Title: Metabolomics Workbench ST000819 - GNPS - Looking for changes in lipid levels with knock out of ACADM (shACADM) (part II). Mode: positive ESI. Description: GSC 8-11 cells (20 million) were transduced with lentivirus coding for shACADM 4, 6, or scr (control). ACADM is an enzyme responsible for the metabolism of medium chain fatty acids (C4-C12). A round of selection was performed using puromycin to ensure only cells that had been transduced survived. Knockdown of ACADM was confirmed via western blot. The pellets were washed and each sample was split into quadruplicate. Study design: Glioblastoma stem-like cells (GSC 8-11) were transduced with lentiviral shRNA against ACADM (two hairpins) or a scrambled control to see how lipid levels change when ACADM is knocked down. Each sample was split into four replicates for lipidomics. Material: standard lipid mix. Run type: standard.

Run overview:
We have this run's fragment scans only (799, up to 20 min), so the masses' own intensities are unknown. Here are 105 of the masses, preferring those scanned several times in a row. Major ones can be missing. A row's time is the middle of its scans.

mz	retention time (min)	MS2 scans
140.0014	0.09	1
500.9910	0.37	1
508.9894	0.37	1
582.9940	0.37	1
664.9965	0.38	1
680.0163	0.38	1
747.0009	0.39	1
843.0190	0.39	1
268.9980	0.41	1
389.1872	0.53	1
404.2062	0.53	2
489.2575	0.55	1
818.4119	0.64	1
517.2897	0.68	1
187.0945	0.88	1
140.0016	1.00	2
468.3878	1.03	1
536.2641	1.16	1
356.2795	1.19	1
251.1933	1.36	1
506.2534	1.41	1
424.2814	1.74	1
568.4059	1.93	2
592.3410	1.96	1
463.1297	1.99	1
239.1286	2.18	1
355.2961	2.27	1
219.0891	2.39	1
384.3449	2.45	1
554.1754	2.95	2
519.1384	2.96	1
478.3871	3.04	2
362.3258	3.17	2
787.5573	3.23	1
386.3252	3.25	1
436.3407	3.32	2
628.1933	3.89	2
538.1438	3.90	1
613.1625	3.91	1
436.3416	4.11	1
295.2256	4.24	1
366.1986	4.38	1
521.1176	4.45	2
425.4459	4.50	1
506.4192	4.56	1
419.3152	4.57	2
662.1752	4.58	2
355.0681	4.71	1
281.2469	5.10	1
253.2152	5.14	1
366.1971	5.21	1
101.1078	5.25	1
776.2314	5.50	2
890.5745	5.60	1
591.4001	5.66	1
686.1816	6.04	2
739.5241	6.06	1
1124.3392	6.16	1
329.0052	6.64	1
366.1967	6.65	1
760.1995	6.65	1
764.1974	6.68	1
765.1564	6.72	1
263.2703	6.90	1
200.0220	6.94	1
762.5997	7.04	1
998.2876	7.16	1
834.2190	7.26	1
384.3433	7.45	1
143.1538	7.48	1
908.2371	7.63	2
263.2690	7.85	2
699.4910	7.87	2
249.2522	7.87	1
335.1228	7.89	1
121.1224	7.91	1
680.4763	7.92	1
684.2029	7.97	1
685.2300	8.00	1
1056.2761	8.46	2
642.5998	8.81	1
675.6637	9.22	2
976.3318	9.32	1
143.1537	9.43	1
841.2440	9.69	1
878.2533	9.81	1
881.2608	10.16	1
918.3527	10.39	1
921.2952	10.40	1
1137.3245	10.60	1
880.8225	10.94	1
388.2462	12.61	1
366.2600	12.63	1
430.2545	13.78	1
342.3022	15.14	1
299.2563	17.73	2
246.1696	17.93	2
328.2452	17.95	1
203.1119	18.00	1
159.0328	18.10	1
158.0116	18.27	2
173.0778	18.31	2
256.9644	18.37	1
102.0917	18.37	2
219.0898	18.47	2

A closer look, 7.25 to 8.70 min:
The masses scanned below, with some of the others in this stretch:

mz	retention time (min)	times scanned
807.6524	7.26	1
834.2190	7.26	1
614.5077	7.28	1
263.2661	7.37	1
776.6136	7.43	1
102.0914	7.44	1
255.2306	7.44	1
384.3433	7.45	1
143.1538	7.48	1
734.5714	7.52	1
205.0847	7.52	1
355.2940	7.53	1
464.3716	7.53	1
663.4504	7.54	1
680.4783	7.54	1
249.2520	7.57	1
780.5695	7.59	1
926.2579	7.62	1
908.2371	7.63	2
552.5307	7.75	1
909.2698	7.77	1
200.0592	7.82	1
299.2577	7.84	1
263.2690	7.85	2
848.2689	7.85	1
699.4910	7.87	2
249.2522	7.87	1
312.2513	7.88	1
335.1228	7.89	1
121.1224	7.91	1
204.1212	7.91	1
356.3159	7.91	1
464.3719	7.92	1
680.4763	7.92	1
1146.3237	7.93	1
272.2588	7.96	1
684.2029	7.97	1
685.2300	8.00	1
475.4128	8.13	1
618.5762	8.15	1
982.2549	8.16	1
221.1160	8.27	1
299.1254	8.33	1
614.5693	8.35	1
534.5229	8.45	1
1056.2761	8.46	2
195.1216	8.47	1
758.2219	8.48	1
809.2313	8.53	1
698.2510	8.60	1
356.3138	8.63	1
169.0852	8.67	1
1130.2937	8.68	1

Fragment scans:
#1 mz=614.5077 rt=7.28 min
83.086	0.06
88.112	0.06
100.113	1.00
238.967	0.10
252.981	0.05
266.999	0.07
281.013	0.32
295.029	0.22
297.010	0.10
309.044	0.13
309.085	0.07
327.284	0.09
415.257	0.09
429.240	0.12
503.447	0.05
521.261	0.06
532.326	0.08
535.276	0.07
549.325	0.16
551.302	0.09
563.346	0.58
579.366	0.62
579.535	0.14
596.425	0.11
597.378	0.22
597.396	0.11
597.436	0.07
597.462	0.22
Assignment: Small ions: 100.113 C6H14N+, 88.112 C5H14N+, 83.086 C6H11+.

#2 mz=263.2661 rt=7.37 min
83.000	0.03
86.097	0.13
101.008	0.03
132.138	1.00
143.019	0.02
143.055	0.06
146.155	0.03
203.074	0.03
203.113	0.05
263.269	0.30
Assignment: The ion at 132.138 would be the monomer if this is a proton-bound dimer.

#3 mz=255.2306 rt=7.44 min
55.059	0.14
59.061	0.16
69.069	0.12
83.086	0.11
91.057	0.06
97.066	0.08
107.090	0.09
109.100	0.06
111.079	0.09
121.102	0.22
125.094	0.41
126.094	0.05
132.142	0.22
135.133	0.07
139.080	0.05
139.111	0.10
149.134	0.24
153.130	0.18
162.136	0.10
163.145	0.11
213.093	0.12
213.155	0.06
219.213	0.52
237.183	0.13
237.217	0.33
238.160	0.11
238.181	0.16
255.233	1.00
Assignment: Ion C16H31O2+, likely [M+H]+ of C16H30O2; structure open.

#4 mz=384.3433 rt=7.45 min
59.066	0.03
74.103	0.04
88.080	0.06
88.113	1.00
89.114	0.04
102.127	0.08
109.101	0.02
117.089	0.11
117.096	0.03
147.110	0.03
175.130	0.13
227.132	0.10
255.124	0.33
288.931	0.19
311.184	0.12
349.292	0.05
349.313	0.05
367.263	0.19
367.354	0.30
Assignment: Small ions: 102.127 C6H16N+, 88.113 C5H14N+.

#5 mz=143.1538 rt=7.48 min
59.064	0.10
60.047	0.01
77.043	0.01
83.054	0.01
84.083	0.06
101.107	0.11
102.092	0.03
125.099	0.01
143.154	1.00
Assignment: Ion formula probably C8H19N2+. This ion alone may not settle the call.

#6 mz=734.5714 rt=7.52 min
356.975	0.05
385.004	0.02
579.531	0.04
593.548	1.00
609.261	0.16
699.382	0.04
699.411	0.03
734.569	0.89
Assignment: Fragments are those of a phosphatidylethanolamine. Mass fits PE 35:0, C40H80NO8P, as [M+H]+.
Fragment ions:
m/z 593.548 C38H73O4+
m/z 734.569 C40H81NO8P+ precursor

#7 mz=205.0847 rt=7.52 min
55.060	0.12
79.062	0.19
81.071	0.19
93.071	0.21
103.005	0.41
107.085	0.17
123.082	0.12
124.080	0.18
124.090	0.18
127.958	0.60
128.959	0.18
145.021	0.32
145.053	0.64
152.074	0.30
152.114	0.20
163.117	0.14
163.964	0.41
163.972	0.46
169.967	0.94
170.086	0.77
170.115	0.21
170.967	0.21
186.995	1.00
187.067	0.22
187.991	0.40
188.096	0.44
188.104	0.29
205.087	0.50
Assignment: Small ions: 107.085 C8H11+, 93.071 C7H9+, 81.071 C6H9+.

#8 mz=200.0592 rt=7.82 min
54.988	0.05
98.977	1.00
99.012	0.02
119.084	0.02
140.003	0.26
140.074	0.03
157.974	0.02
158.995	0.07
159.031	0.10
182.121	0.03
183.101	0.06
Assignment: Likely calcium adduct ion: CaC7H14NO3+.

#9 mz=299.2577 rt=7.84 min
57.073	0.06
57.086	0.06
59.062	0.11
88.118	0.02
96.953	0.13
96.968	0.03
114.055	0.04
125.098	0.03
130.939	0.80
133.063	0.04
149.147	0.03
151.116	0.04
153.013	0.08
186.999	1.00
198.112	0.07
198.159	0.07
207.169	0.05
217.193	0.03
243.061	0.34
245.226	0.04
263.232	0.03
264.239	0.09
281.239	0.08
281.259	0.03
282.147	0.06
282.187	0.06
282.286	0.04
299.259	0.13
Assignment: Ion formula probably C18H35O3+. The call may need more than this one scan. Some main peaks are unassigned, so the spectrum may be mixed.

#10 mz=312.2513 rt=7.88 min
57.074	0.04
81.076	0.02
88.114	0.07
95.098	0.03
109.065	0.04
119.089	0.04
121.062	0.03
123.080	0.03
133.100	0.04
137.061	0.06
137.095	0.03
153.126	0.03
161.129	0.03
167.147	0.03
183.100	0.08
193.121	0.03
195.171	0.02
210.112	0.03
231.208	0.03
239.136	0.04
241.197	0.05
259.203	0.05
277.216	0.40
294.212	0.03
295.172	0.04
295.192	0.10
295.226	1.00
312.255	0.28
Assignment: Composition C18H34NO3+; not identified further.
Fragment ions:
m/z 109.065 C7H9O+
m/z 137.061 C8H9O2+
m/z 183.100 C10H15O3+
m/z 277.216 C18H29O2+
m/z 295.226 C18H31O3+
m/z 312.255 C18H34NO3+ precursor
Candidates for C18H30O3 [M+NH4]+, with the chance of each:
6-(5-octylfuran-2-yl)hexanoic acid, CCCCCCCCc1ccc(CCCCCC(=O)O)o1, p=0.18
8-(5-hexylfuran-2-yl)octanoic acid, CCCCCCc1ccc(CCCCCCCC(=O)O)o1, p=0.03
other, p=0.79

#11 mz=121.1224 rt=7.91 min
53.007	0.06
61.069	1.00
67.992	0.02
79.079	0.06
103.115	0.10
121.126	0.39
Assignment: Ion formula probably C6H17O2+. Some main peaks are unassigned, so the spectrum may be mixed.

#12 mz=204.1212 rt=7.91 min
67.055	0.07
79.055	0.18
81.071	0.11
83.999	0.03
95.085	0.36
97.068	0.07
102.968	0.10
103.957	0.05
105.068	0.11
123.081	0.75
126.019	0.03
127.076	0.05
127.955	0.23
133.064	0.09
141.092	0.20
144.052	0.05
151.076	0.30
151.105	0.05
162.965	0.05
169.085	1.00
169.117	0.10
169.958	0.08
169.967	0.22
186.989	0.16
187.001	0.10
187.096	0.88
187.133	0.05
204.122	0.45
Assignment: Ion C9H18NO4+, likely [M+NH4]+ of C9H14O4; structure open.
Fragment ions:
m/z 67.055 C5H7+
m/z 79.055 C6H7+
m/z 81.071 C6H9+
m/z 95.085 C7H11+
m/z 123.081 C8H11O+
m/z 127.076 C7H11O2+
m/z 133.064 C9H9O+
m/z 141.092 C8H13O2+
m/z 151.076 C9H11O2+
m/z 169.085 C9H13O3+
m/z 187.096 C9H15O4+
m/z 204.122 C9H18NO4+ precursor

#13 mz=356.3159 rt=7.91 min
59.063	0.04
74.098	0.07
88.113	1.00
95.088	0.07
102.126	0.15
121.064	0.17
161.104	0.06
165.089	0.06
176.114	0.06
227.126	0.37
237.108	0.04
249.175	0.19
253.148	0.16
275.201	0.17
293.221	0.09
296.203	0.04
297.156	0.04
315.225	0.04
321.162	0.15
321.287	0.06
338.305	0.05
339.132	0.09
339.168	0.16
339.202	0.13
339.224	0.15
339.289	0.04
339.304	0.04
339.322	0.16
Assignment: Composition C21H42NO3+; not identified further.

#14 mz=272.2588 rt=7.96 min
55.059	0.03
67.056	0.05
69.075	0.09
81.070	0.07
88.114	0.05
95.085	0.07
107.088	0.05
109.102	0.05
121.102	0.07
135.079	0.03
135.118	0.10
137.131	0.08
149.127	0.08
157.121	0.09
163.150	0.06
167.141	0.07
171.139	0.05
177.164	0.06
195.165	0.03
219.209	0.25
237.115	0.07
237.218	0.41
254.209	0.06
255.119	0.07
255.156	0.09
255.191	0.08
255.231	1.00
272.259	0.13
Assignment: Ion formula probably C16H34NO2+. This ion alone may not settle the call.
Fragment ions:
m/z 81.070 C6H9+
m/z 95.085 C7H11+
m/z 121.102 C9H13+
m/z 135.118 C10H15+
m/z 157.121 C9H17O2+
m/z 177.164 C13H21+
m/z 219.209 C16H27+
m/z 255.231 C16H31O2+
m/z 272.259 C16H34NO2+ precursor

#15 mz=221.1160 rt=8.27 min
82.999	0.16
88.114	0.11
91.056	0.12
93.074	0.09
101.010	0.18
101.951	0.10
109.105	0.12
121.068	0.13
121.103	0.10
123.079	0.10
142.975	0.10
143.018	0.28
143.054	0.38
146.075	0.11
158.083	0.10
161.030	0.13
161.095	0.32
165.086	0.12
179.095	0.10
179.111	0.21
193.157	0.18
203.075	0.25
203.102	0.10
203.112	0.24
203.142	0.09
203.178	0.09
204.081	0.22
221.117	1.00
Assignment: Ion formula probably C13H17O3+. The call may need more than this one scan.

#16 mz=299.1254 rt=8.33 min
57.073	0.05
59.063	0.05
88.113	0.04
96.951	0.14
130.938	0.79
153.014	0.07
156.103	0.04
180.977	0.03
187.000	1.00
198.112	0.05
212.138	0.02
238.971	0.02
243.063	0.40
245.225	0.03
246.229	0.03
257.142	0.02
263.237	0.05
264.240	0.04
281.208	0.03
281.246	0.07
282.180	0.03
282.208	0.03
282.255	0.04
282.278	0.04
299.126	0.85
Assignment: Ion C12H28O2PS2+, likely [M+H]+ of C12H27O2PS2; structure open.
Fragment ions:
m/z 96.951 H2O2PS+
m/z 130.938 H4O2PS2+
m/z 153.014 C4H10O2PS+
m/z 187.000 C4H12O2PS2+
m/z 243.063 C8H20O2PS2+
m/z 299.126 C12H28O2PS2+ precursor
Candidates for C12H27O2PS2 [M+H]+, with the chance of each:
1-bis(butylsulfanyl)phosphoryloxybutane, CCCCOP(=O)(SCCCC)SCCCC, p=0.08
CC(C)COP(=O)(SCC(C)C)SCC(C)C, p=0.08
2-bis(butan-2-ylsulfanyl)phosphoryloxybutane, CCC(C)OP(=O)(SC(C)CC)SC(C)CC, p=0.03
other, p=0.81

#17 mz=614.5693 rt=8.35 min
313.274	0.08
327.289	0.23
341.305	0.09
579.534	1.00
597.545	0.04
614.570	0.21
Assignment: diacylglycerol; DG 34:0; C37H72O5; [M+NH4]+.
Fragment ions:
m/z 313.274 C19H37O3+
m/z 327.289 C20H39O3+
m/z 341.305 C21H41O3+
m/z 579.534 C37H71O4+
m/z 614.570 C37H76NO5+ precursor

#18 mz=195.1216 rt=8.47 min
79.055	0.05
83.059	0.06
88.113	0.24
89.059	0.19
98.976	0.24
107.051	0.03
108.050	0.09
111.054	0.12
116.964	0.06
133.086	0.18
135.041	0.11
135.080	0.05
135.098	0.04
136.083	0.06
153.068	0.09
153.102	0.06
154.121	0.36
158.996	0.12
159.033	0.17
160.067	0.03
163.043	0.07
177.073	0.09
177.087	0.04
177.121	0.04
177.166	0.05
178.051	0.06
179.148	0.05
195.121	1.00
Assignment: Small ions: 89.059 C4H9O2+, 88.113 C5H14N+.

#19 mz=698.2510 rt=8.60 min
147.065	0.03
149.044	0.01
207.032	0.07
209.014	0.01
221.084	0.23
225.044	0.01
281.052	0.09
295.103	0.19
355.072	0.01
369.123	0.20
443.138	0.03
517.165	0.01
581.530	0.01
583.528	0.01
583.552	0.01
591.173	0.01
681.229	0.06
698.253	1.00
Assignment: Likely siloxane background ion.

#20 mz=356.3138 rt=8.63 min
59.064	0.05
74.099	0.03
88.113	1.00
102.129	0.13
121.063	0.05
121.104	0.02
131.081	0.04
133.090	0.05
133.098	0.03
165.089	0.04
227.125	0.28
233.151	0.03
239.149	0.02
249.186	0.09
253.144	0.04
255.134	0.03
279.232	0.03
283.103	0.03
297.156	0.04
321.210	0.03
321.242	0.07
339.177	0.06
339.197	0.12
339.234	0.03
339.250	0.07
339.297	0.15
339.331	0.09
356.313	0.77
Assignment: Formula candidates: C21H42NO3+, score 0.24. Small ions: 102.129 C6H16N+, 88.113 C5H14N+.

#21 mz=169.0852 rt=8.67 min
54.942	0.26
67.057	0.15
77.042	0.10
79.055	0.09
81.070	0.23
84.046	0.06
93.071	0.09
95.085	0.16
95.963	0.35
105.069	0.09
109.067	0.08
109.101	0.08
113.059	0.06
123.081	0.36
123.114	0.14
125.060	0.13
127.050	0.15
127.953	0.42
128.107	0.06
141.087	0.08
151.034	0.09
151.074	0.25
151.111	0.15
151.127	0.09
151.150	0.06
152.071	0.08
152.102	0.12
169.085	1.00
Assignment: Ion C9H13O3+, likely [M+H]+ of C9H12O3; structure open.

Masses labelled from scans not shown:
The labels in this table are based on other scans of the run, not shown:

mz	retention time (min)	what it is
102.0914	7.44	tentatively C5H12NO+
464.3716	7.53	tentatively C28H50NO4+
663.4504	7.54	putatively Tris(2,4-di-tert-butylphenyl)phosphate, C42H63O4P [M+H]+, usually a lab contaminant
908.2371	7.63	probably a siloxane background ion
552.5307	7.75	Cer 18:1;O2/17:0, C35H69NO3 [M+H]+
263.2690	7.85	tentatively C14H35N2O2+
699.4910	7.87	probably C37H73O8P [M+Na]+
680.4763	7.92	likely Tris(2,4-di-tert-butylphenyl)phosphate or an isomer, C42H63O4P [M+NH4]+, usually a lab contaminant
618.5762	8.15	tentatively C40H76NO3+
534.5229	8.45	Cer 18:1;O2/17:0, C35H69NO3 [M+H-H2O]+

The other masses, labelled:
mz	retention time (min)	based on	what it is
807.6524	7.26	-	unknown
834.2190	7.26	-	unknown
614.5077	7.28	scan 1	unknown
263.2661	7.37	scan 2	unknown
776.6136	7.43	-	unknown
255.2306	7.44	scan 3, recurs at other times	probably C16H30O2 [M+H]+ (perhaps background, or a peak's tail)
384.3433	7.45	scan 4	unknown
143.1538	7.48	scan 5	tentatively C8H19N2+
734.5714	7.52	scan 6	PE 35:0, C40H80NO8P [M+H]+
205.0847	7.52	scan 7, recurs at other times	unknown (perhaps background, or a peak's tail)
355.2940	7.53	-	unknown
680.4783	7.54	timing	probably [M+NH4]+ of the molecule that gives 663.4504 (putatively Tris(2,4-di-tert-butylphenyl)phosphate), usually a lab contaminant
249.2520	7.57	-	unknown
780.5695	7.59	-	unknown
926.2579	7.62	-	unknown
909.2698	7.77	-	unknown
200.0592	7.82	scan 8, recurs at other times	probably a calcium adduct ion (perhaps background, or a peak's tail)
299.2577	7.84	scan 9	tentatively C18H35O3+ (the spectrum may be mixed)
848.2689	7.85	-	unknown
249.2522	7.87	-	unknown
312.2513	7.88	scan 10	C18H34NO3+
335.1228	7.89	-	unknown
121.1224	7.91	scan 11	tentatively C6H17O2+ (the spectrum may be mixed)
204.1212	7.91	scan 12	probably C9H14O4 [M+NH4]+
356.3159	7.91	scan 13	probably C21H42NO3+
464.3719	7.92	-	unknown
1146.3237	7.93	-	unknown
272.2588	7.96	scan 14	tentatively C16H34NO2+
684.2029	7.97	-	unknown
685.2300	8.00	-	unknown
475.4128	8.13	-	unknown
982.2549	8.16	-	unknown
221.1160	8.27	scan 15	tentatively C13H17O3+
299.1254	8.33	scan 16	probably C12H27O2PS2 [M+H]+
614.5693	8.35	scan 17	DG 34:0, C37H72O5 [M+NH4]+
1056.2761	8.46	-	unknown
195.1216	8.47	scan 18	unknown
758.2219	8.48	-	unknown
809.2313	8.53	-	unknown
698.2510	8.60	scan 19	probably a siloxane background ion
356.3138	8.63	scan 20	unknown
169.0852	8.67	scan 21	probably C9H12O3 [M+H]+
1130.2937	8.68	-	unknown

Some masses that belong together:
- At 7.54 min, 2 masses probably come from one molecule, putatively Tris(2,4-di-tert-butylphenyl)phosphate (C42H63O4P), usually a lab contaminant: 663.4504 [M+H]+ and 680.4783 [M+NH4]+.